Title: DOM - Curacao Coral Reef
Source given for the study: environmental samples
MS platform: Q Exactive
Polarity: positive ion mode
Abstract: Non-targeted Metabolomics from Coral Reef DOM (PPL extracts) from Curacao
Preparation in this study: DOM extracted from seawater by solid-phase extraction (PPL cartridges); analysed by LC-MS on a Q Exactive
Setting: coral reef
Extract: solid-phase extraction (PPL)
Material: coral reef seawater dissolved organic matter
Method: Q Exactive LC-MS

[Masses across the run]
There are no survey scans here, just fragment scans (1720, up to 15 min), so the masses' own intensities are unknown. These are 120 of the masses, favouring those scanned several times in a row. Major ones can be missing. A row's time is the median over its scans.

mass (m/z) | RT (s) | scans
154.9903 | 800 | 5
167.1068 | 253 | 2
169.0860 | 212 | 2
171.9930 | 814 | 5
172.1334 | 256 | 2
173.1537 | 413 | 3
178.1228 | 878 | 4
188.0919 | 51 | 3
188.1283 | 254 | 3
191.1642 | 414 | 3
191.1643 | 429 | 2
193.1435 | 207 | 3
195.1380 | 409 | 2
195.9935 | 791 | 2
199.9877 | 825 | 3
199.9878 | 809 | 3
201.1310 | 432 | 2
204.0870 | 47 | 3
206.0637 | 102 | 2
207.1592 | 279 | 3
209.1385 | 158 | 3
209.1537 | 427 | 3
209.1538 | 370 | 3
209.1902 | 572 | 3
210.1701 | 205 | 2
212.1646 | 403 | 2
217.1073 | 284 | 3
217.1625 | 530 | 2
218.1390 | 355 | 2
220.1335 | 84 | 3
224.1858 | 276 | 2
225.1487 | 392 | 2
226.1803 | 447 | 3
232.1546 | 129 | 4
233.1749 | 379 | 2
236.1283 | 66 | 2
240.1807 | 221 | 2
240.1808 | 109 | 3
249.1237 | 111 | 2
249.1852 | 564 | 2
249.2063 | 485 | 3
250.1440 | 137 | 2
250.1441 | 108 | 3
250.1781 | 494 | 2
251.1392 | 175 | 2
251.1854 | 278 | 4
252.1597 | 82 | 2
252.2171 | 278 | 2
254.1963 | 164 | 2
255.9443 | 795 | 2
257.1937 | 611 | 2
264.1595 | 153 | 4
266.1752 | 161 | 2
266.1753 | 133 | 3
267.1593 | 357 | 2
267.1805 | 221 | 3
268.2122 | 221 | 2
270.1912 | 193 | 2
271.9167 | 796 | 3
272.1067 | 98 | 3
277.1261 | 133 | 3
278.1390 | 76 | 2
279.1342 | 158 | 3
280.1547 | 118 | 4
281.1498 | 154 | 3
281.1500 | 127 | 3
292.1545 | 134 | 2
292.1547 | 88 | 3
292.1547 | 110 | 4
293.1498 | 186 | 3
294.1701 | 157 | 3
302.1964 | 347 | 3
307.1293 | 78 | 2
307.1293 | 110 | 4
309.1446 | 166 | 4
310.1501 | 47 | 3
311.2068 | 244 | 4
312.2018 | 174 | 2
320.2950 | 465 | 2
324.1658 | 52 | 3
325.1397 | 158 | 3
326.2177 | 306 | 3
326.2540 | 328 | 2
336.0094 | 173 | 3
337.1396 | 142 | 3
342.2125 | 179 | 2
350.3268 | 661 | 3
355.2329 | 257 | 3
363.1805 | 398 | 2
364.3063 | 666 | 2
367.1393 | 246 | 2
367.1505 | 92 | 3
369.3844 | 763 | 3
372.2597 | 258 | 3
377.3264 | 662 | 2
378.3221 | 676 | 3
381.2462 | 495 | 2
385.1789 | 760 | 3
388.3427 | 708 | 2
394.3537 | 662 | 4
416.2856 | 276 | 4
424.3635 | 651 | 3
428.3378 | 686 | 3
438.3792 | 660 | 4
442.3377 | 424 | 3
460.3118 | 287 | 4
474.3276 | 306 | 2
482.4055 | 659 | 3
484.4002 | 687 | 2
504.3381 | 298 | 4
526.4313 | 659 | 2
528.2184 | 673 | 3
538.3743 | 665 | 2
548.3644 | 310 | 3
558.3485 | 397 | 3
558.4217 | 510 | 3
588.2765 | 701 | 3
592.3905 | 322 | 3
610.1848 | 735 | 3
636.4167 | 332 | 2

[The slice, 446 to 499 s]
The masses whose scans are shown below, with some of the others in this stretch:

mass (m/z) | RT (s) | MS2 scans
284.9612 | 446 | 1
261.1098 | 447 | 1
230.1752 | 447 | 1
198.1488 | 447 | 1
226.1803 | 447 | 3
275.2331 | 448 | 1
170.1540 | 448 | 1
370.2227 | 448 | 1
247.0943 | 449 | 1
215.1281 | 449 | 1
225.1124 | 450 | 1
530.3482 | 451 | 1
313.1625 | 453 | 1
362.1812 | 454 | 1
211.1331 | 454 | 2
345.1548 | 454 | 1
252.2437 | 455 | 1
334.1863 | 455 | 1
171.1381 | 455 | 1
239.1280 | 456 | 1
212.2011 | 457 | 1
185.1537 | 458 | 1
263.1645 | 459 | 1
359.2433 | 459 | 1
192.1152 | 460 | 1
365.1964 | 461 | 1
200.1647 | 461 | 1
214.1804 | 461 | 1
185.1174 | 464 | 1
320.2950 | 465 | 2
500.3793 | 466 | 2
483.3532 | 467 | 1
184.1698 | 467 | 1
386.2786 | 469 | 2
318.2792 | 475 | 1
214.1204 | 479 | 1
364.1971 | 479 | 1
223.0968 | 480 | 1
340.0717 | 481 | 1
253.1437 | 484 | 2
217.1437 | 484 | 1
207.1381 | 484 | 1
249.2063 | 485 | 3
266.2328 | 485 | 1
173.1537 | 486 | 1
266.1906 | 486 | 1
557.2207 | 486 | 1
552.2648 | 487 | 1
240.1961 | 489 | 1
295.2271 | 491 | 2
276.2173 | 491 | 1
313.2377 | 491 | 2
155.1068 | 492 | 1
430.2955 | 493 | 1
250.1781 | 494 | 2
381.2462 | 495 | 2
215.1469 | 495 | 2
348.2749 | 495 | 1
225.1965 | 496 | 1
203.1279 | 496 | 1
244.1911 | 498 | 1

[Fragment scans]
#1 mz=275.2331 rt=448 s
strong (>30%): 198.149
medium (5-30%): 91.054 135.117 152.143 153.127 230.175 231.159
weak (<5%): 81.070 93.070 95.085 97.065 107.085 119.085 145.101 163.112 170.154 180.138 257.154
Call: Best ion formula, uncertain: C14H31N2O3+.
Peak formulas, by exact mass: 81.070: C6H9+; 91.054: C7H7+; 135.117: C10H15+; 180.138: C11H18NO+; 198.149: C11H20NO2+; 230.175: C12H24NO3+

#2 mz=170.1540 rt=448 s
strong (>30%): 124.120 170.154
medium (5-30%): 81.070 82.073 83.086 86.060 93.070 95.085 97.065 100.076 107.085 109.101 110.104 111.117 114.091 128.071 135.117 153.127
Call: Ion C10H20NO+, likely [M+H]+ of C10H19NO; structure open.
Peak formulas, by exact mass: 81.070: C6H9+; 83.086: C6H11+; 86.060: C4H8NO+; 93.070: C7H9+; 95.085: C7H11+; 97.065: C6H9O+; 100.076: C5H10NO+; 107.085: C8H11+; 109.101: C8H13+; 111.117: C8H15+; 114.091: C6H12NO+; 135.117: C10H15+; 153.127: C10H17O+; 170.154: C10H20NO+ (precursor)

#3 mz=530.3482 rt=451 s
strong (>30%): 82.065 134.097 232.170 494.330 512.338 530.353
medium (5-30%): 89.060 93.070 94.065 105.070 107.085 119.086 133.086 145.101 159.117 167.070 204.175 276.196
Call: Neutral losses: H2O to 512.338. Fragments with one fitting formula: 167.070 C9H11O3+, 159.117 C12H15+, 145.101 C11H13+, 134.097 C9H12N+, 133.086 C6H13O3+, 119.086 C9H11+, 107.085 C8H11+, 105.070 C8H9+, 94.065 C6H8N+, 93.070 C7H9+, 89.060 C4H9O2+, 82.065 C5H8N+. Commonly read as 133.086 (polyethylene glycol unit), 89.060 (polyethylene glycol unit), though other structures fit.

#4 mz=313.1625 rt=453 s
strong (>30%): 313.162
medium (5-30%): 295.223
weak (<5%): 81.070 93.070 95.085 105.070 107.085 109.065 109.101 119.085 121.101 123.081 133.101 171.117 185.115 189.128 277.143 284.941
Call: Best ion formula, uncertain: C14H26NaO6+. Another ion of the same compound would help confirm this.
Peak formulas, by exact mass: 81.070: C6H9+; 93.070: C7H9+; 95.085: C7H11+; 105.070: C8H9+; 107.085: C8H11+; 109.065: C7H9O+; 109.101: C8H13+; 119.085: C9H11+; 121.101: C9H13+; 123.081: C8H11O+; 133.101: C10H13+; 171.117: C13H15+; 185.115: C8H18NaO3+; 189.128: C13H17O+; 313.162: C14H26NaO6+ (precursor)

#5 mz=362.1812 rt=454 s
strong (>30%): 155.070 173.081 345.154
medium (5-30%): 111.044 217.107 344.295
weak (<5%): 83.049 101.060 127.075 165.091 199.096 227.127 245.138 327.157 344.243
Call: [M+NH4]+ of C16H24O8; best candidate, uncertain: 1,4,11,14-tetraoxacycloicosane-5,10,15,20-tetrone, O=C1CCCCC(=O)OCCOC(=O)CCCCC(=O)OCCO1.
Peak formulas, by exact mass: 83.049: C5H7O+; 111.044: C6H7O2+; 155.070: C8H11O3+; 173.081: C8H13O4+; 217.107: C10H17O5+; 245.138: C12H21O5+; 345.154: C16H25O8+
Structure candidates for C16H24O8 [M+NH4]+, most likely first: 0.53 1,4,11,14-tetraoxacycloicosane-5,10,15,20-tetrone, O=C1CCCCC(=O)OCCOC(=O)CCCCC(=O)OCCO1; 0.03 1,6,11,16-tetraoxacycloicosane-2,5,12,15-tetrone, O=C1CCC(=O)OCCCCOC(=O)CCC(=O)OCCCCO1; 0.44 something else

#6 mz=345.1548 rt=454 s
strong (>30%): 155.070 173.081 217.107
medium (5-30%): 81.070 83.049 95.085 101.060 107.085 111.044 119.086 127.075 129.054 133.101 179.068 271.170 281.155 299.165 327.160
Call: Comes out with scan 5, and together they fit one molecule, C16H24O8, as [M+NH4]+ there and [M+H]+ here. Going by this scan only: Possibly a dimer of the ion at 173.081. Candidate ion formulas, none certain: C16H25O8+ 0.78. If right, neutral C16H24O8, [M+H]+. If C16H25O8+: fragment formulas: 217.107 C10H17O5+, 173.081 C8H13O4+, 155.070 C8H11O3+, 133.101 C10H13+, 129.054 C6H9O3+, 127.075 C7H11O2+, 119.086 C9H11+, 111.044 C6H7O2+, 107.085 C8H11+, 101.060 C5H9O2+, 95.085 C7H11+, 83.049 C5H7O+, 81.070 C6H9+.

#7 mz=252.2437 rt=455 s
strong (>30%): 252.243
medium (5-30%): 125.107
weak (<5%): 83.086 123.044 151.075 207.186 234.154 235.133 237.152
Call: Neutral losses: C2H7N to 207.186. Fragments with one fitting formula: 125.107 C7H13N2+, 83.086 C6H11+. Candidate ion formulas, none certain: C15H30N3+ 0.36.

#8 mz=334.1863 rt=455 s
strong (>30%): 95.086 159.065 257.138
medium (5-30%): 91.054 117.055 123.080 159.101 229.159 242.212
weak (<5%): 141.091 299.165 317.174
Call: Best ion formula, uncertain: C15H28NO7+.
Peak formulas, by exact mass: 91.054: C7H7+; 95.086: C7H11+; 117.055: C5H9O3+; 123.080: C8H11O+; 159.065: C7H11O4+; 159.101: C8H15O3+; 257.138: C13H21O5+

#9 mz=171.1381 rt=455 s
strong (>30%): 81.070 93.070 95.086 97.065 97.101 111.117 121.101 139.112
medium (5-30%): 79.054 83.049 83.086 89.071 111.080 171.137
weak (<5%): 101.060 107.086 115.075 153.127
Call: Tentatively the lipid FA 9:1 methyl ester (C10H18O2, [M+H]+).
Peak formulas, by exact mass: 79.054: C6H7+; 81.070: C6H9+; 83.049: C5H7O+; 83.086: C6H11+; 93.070: C7H9+; 95.086: C7H11+; 97.065: C6H9O+; 97.101: C7H13+; 111.080: C7H11O+; 111.117: C8H15+; 121.101: C9H13+; 139.112: C9H15O+; 171.137: C10H19O2+ (precursor)

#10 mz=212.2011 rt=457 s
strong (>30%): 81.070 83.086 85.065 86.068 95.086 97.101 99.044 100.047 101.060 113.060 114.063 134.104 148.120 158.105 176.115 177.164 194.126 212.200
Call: Composition C13H26NO+; not identified further. This scan alone may not settle the call. Much of the strong signal is not assigned to this ion.

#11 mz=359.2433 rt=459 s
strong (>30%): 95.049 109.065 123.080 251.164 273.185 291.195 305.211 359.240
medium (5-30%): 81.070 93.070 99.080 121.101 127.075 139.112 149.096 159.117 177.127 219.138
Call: Neutral losses: 3 H2O to 305.211. Candidate ion formulas, none certain: C19H35O6+ 0.76. If right, neutral C19H34O6, [M+H]+. If C19H35O6+: assigned product ions: 305.211 C19H29O3+, 291.195 C18H27O3+, 273.185 C18H25O2+, 177.127 C12H17O+, 159.117 C12H15+, 149.096 C10H13O+, 139.112 C9H15O+, 127.075 C7H11O2+, 123.080 C8H11O+, 121.101 C9H13+, 109.065 C7H9O+, 99.080 C6H11O+, 95.049 C6H7O+, 93.070 C7H9+, 81.070 C6H9+.

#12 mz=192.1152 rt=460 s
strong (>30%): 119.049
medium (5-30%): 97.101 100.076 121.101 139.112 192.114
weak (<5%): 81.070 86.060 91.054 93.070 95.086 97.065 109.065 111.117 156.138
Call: Fragments with one fitting formula: 139.112 C9H15O+, 121.101 C9H13+, 100.076 C5H10NO+, 97.101 C7H13+.

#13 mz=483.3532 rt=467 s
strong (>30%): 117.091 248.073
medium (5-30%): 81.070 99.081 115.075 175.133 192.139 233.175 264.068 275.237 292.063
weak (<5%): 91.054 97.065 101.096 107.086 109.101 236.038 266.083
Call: [M+H]+ of C24H50O9; probably PPG (8), CC(O)COC(C)COC(C)COC(C)COC(C)COC(C)COC(C)COC(C)CO or a near isomer.
Peak formulas, by exact mass: 81.070: C6H9+; 91.054: C7H7+; 97.065: C6H9O+; 99.081: C6H11O+; 101.096: C6H13O+; 109.101: C8H13+; 115.075: C6H11O2+; 117.091: C6H13O2+; 175.133: C9H19O3+; 233.175: C12H25O4+
Structure candidates for C24H50O9 [M+H]+, most likely first: 0.40 PPG (8), CC(O)COC(C)COC(C)COC(C)COC(C)COC(C)COC(C)COC(C)CO; 0.60 something else

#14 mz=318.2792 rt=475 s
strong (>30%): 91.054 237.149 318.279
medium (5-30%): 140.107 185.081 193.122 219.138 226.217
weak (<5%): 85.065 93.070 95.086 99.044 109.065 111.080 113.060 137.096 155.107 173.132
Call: Ion C21H36NO+, likely [M]+ of C21H36NO; structure open. This scan alone may not settle the call.
Peak formulas, by exact mass: 85.065: C5H9O+; 91.054: C7H7+; 93.070: C7H9+; 95.086: C7H11+; 109.065: C7H9O+; 111.080: C7H11O+; 137.096: C9H13O+; 140.107: C8H14NO+; 173.132: C13H17+; 226.217: C14H28NO+; 318.279: C21H36NO+ (precursor)
Structure candidates for C21H36NO [M]+, most likely first: 0.14 CC(=O)CCCCCCCCCC[N+](C)(C)Cc1ccccc1 (in silico); 0.86 something else

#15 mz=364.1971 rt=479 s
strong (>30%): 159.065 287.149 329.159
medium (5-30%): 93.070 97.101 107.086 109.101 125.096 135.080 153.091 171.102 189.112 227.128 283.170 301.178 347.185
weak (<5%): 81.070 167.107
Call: Best ion formula, uncertain: C16H30NO8+.
Peak formulas, by exact mass: 81.070: C6H9+; 93.070: C7H9+; 97.101: C7H13+; 107.086: C8H11+; 109.101: C8H13+; 125.096: C8H13O+; 135.080: C9H11O+; 153.091: C9H13O2+; 159.065: C7H11O4+; 167.107: C10H15O2+; 171.102: C9H15O3+; 189.112: C9H17O4+; 227.128: C12H19O4+; 287.149: C14H23O6+; 329.159: C16H25O7+

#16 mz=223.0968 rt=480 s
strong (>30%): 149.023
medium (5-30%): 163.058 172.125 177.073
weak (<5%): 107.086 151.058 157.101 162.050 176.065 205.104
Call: Tentatively Monobutyl phthalate, CCCCOC(=O)c1ccccc1C(=O)O or a related isomer (C12H14O4, [M+H]+).
Peak formulas, by exact mass: 149.023: C8H5O3+
Structure candidates for C12H14O4 [M+H]+, most likely first: 0.29 Monobutyl phthalate, CCCCOC(=O)c1ccccc1C(=O)O; 0.18 Diethyl phthalate, CCOC(=O)c1ccccc1C(=O)OCC; 0.53 something else

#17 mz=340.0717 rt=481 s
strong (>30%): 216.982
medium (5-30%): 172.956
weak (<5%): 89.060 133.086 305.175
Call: Ion C13H20Cl2NO5+, likely [M+NH4]+ of C13H16Cl2O5; structure open. Much of the strong signal is not assigned to this ion.

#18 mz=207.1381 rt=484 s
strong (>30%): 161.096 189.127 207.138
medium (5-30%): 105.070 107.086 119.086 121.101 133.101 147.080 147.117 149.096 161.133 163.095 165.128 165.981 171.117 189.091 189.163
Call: Ion C13H19O2+, likely [M+H]+ of C13H18O2; structure open.
Peak formulas, by exact mass: 105.070: C8H9+; 107.086: C8H11+; 119.086: C9H11+; 121.101: C9H13+; 133.101: C10H13+; 147.080: C10H11O+; 147.117: C11H15+; 149.096: C10H13O+; 161.096: C11H13O+; 161.133: C12H17+; 165.128: C11H17O+; 171.117: C13H15+; 189.127: C13H17O+; 207.138: C13H19O2+ (precursor)

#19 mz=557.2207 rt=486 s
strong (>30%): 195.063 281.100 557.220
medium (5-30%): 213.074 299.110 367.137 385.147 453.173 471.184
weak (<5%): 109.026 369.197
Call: [M+Na]+ of C24H38O13, probably CC(O)CC(=O)OC(C)CC(=O)OC(C)CC(=O)OC(C)CC(=O)OC(C)CC(=O)OC(C)CC(=O)O. Class: Carboxylic acids and derivatives.
Peak formulas, by exact mass: 195.063: C8H12NaO4+; 213.074: C8H14NaO5+; 281.100: C12H18NaO6+; 299.110: C12H20NaO7+; 367.137: C16H24NaO8+; 385.147: C16H26NaO9+; 453.173: C20H30NaO10+; 471.184: C20H32NaO11+; 557.220: C24H38NaO13+ (precursor)
Structure candidates for C24H38O13 [M+Na]+, most likely first: 0.79 CC(O)CC(=O)OC(C)CC(=O)OC(C)CC(=O)OC(C)CC(=O)OC(C)CC(=O)OC(C)CC(=O)O; 0.21 something else

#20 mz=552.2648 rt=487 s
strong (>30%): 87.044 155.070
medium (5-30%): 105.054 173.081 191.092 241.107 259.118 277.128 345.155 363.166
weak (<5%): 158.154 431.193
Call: Appears at about the same time as scan 19, and together they fit one molecule, C24H38O13, as [M+Na]+ there and [M+NH4]+ here. [M+NH4]+ of C24H38O13, probably CC(O)CC(=O)OC(C)CC(=O)OC(C)CC(=O)OC(C)CC(=O)OC(C)CC(=O)OC(C)CC(=O)O.
Peak formulas, by exact mass: 87.044: C4H7O2+; 105.054: C4H9O3+; 155.070: C8H11O3+; 158.154: C9H20NO+; 173.081: C8H13O4+; 191.092: C8H15O5+; 241.107: C12H17O5+; 259.118: C12H19O6+; 277.128: C12H21O7+; 345.155: C16H25O8+; 363.166: C16H27O9+
Structure candidates for C24H38O13 [M+NH4]+, most likely first: 0.76 CC(O)CC(=O)OC(C)CC(=O)OC(C)CC(=O)OC(C)CC(=O)OC(C)CC(=O)OC(C)CC(=O)O; 0.24 something else

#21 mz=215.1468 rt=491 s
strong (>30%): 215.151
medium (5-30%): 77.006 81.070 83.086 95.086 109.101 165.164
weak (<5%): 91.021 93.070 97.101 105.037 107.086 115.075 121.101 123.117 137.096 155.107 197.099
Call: Candidate ion formulas, none certain: C12H23OS+ 0.61. If right, neutral C12H22OS, [M+H]+. If C12H23OS+: fragments: 165.164 C12H21+, 137.096 C9H13O+, 123.117 C9H15+, 121.101 C9H13+, 109.101 C8H13+, 107.086 C8H11+, 105.037 C4H9OS+, 97.101 C7H13+, 95.086 C7H11+, 93.070 C7H9+, 91.021 C3H7OS+, 83.086 C6H11+, 81.070 C6H9+, 77.006 C2H5OS+.

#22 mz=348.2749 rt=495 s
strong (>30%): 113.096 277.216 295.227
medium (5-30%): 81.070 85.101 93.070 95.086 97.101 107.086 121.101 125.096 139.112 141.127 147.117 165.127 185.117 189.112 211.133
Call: Tentatively the lipid FA 18:1;O3 (C18H34O5, [M+NH4]+).
Peak formulas, by exact mass: 81.070: C6H9+; 85.101: C6H13+; 93.070: C7H9+; 95.086: C7H11+; 97.101: C7H13+; 107.086: C8H11+; 113.096: C7H13O+; 121.101: C9H13+; 125.096: C8H13O+; 139.112: C9H15O+; 141.127: C9H17O+; 147.117: C11H15+; 165.127: C11H17O+; 185.117: C10H17O3+; 189.112: C9H17O4+; 277.216: C18H29O2+; 295.227: C18H31O3+

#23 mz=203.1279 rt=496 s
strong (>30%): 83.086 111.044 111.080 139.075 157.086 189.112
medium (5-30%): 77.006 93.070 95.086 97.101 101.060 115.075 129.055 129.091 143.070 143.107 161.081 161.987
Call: Ion C10H19O4+, likely [M+H]+ of C10H18O4; structure open.
Peak formulas, by exact mass: 83.086: C6H11+; 93.070: C7H9+; 95.086: C7H11+; 97.101: C7H13+; 101.060: C5H9O2+; 111.044: C6H7O2+; 111.080: C7H11O+; 115.075: C6H11O2+; 129.055: C6H9O3+; 129.091: C7H13O2+; 139.075: C8H11O2+; 143.070: C7H11O3+; 143.107: C8H15O2+; 157.086: C8H13O3+; 161.081: C7H13O4+; 189.112: C9H17O4+

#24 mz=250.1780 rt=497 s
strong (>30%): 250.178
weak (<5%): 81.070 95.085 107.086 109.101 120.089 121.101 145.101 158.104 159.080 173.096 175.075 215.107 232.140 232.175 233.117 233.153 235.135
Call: Composition C13H25NNaO2+; not identified further. Another ion of the same compound would help confirm this.

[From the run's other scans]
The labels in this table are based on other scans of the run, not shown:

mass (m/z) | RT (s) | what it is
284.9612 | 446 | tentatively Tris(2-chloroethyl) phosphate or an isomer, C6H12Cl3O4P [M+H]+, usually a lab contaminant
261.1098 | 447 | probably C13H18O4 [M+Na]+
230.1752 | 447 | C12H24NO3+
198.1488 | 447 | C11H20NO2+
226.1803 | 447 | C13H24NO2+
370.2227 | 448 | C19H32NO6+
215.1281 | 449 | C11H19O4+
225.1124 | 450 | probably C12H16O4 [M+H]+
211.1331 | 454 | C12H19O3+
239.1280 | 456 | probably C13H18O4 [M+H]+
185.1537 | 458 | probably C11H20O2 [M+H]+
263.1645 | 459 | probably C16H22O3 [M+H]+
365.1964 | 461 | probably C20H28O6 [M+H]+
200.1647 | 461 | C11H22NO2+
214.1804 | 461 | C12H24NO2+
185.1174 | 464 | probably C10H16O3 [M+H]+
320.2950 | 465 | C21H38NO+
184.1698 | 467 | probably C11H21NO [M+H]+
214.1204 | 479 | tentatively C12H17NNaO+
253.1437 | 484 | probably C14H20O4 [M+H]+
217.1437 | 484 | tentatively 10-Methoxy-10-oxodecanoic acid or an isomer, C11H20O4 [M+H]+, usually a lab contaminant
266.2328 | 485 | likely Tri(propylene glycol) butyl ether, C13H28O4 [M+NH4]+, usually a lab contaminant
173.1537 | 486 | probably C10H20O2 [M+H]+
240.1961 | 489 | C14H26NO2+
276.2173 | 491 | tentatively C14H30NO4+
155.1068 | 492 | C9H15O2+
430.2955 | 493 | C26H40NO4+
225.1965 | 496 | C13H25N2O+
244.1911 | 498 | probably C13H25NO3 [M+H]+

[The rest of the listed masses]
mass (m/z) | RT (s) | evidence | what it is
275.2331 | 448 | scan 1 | tentatively C14H31N2O3+
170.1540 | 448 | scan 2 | probably C10H19NO [M+H]+
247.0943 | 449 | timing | probably [M+Na]+ of the molecule that gives 225.1124 (C12H16O4)
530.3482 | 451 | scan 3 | unknown
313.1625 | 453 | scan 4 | tentatively C14H26NaO6+
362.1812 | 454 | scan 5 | tentatively 1,4,11,14-tetraoxacycloicosane-5,10,15,20-tetrone, C16H24O8 [M+NH4]+, usually a lab contaminant
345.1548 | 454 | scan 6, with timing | probably [M+H]+ of the molecule that gives 362.1812 (C16H24O8), usually a lab contaminant
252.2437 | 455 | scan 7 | unknown
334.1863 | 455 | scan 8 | tentatively C15H28NO7+
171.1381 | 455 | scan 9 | tentatively FA 9:1 methyl ester, C10H18O2 [M+H]+
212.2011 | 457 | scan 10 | probably C13H26NO+ (the spectrum may be mixed)
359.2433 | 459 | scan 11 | unknown
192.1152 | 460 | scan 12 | unknown
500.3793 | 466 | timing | probably [M+NH4]+ of the molecule that gives 483.3532 (likely PPG (8) or an isomer), usually a lab contaminant
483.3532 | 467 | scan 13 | likely PPG (8) or an isomer, C24H50O9 [M+H]+, usually a lab contaminant
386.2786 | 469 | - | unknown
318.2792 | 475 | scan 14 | probably C21H36NO [M]+
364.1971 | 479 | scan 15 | tentatively C16H30NO8+
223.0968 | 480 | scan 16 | tentatively Monobutyl phthalate or an isomer, C12H14O4 [M+H]+, usually a lab contaminant
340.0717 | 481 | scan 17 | probably C13H16Cl2O5 [M+NH4]+ (the spectrum may be mixed)
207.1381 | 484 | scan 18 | probably C13H18O2 [M+H]+
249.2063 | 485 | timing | probably [M+H]+ of the molecule that gives 266.2328 (likely Tri(propylene glycol) butyl ether), usually a lab contaminant
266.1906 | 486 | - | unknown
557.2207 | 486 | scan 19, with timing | probably [M+Na]+ of the molecule that gives 552.2648 (C24H38O13), usually a lab contaminant
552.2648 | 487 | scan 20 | likely CC(O)CC(=O)OC(C)CC(=O)OC(C)CC(=O)OC(C)CC(=O)OC(C)CC(=O)OC(C)CC(=O)O, C24H38O13 [M+NH4]+, usually a lab contaminant
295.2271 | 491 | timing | probably [M+H-2H2O]+ of the molecule that gives 348.2749 (tentatively FA 18:1;O3)
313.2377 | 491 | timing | probably [M+H-H2O]+ of the molecule that gives 348.2749 (tentatively FA 18:1;O3)
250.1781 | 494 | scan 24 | probably C13H25NNaO2+
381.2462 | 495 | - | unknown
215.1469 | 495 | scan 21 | unknown
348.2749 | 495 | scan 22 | tentatively FA 18:1;O3, C18H34O5 [M+NH4]+
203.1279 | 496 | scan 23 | probably C10H18O4 [M+H]+

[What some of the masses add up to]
- At 450 s, 2 masses probably come from one molecule, C12H16O4: 225.1124 [M+H]+ and 247.0943 [M+Na]+.
- At 454 s, 2 masses probably come from one molecule, tentatively 1,4,11,14-tetraoxacycloicosane-5,10,15,20-tetrone (C16H24O8), usually a lab contaminant: 362.1812 [M+NH4]+ and 345.1548 [M+H]+.
- At 467 s, 2 masses probably come from one molecule, likely PPG (8) or an isomer (C24H50O9), usually a lab contaminant: 483.3532 [M+H]+ and 500.3793 [M+NH4]+.
- At 485 s, 2 masses probably come from one molecule, likely Tri(propylene glycol) butyl ether (C13H28O4), usually a lab contaminant: 266.2328 [M+NH4]+ and 249.2063 [M+H]+.
- At 487 s, 2 masses probably come from one molecule, likely CC(O)CC(=O)OC(C)CC(=O)OC(C)CC(=O)OC(C)CC(=O)OC(C)CC(=O)OC(C)CC(=O)O (C24H38O13), usually a lab contaminant: 552.2648 [M+NH4]+ and 557.2207 [M+Na]+.
- At 495 s, 3 masses probably come from one molecule, tentatively FA 18:1;O3 (C18H34O5): 348.2749 [M+NH4]+, 313.2377 [M+H-H2O]+ and 295.2271 [M+H-2H2O]+.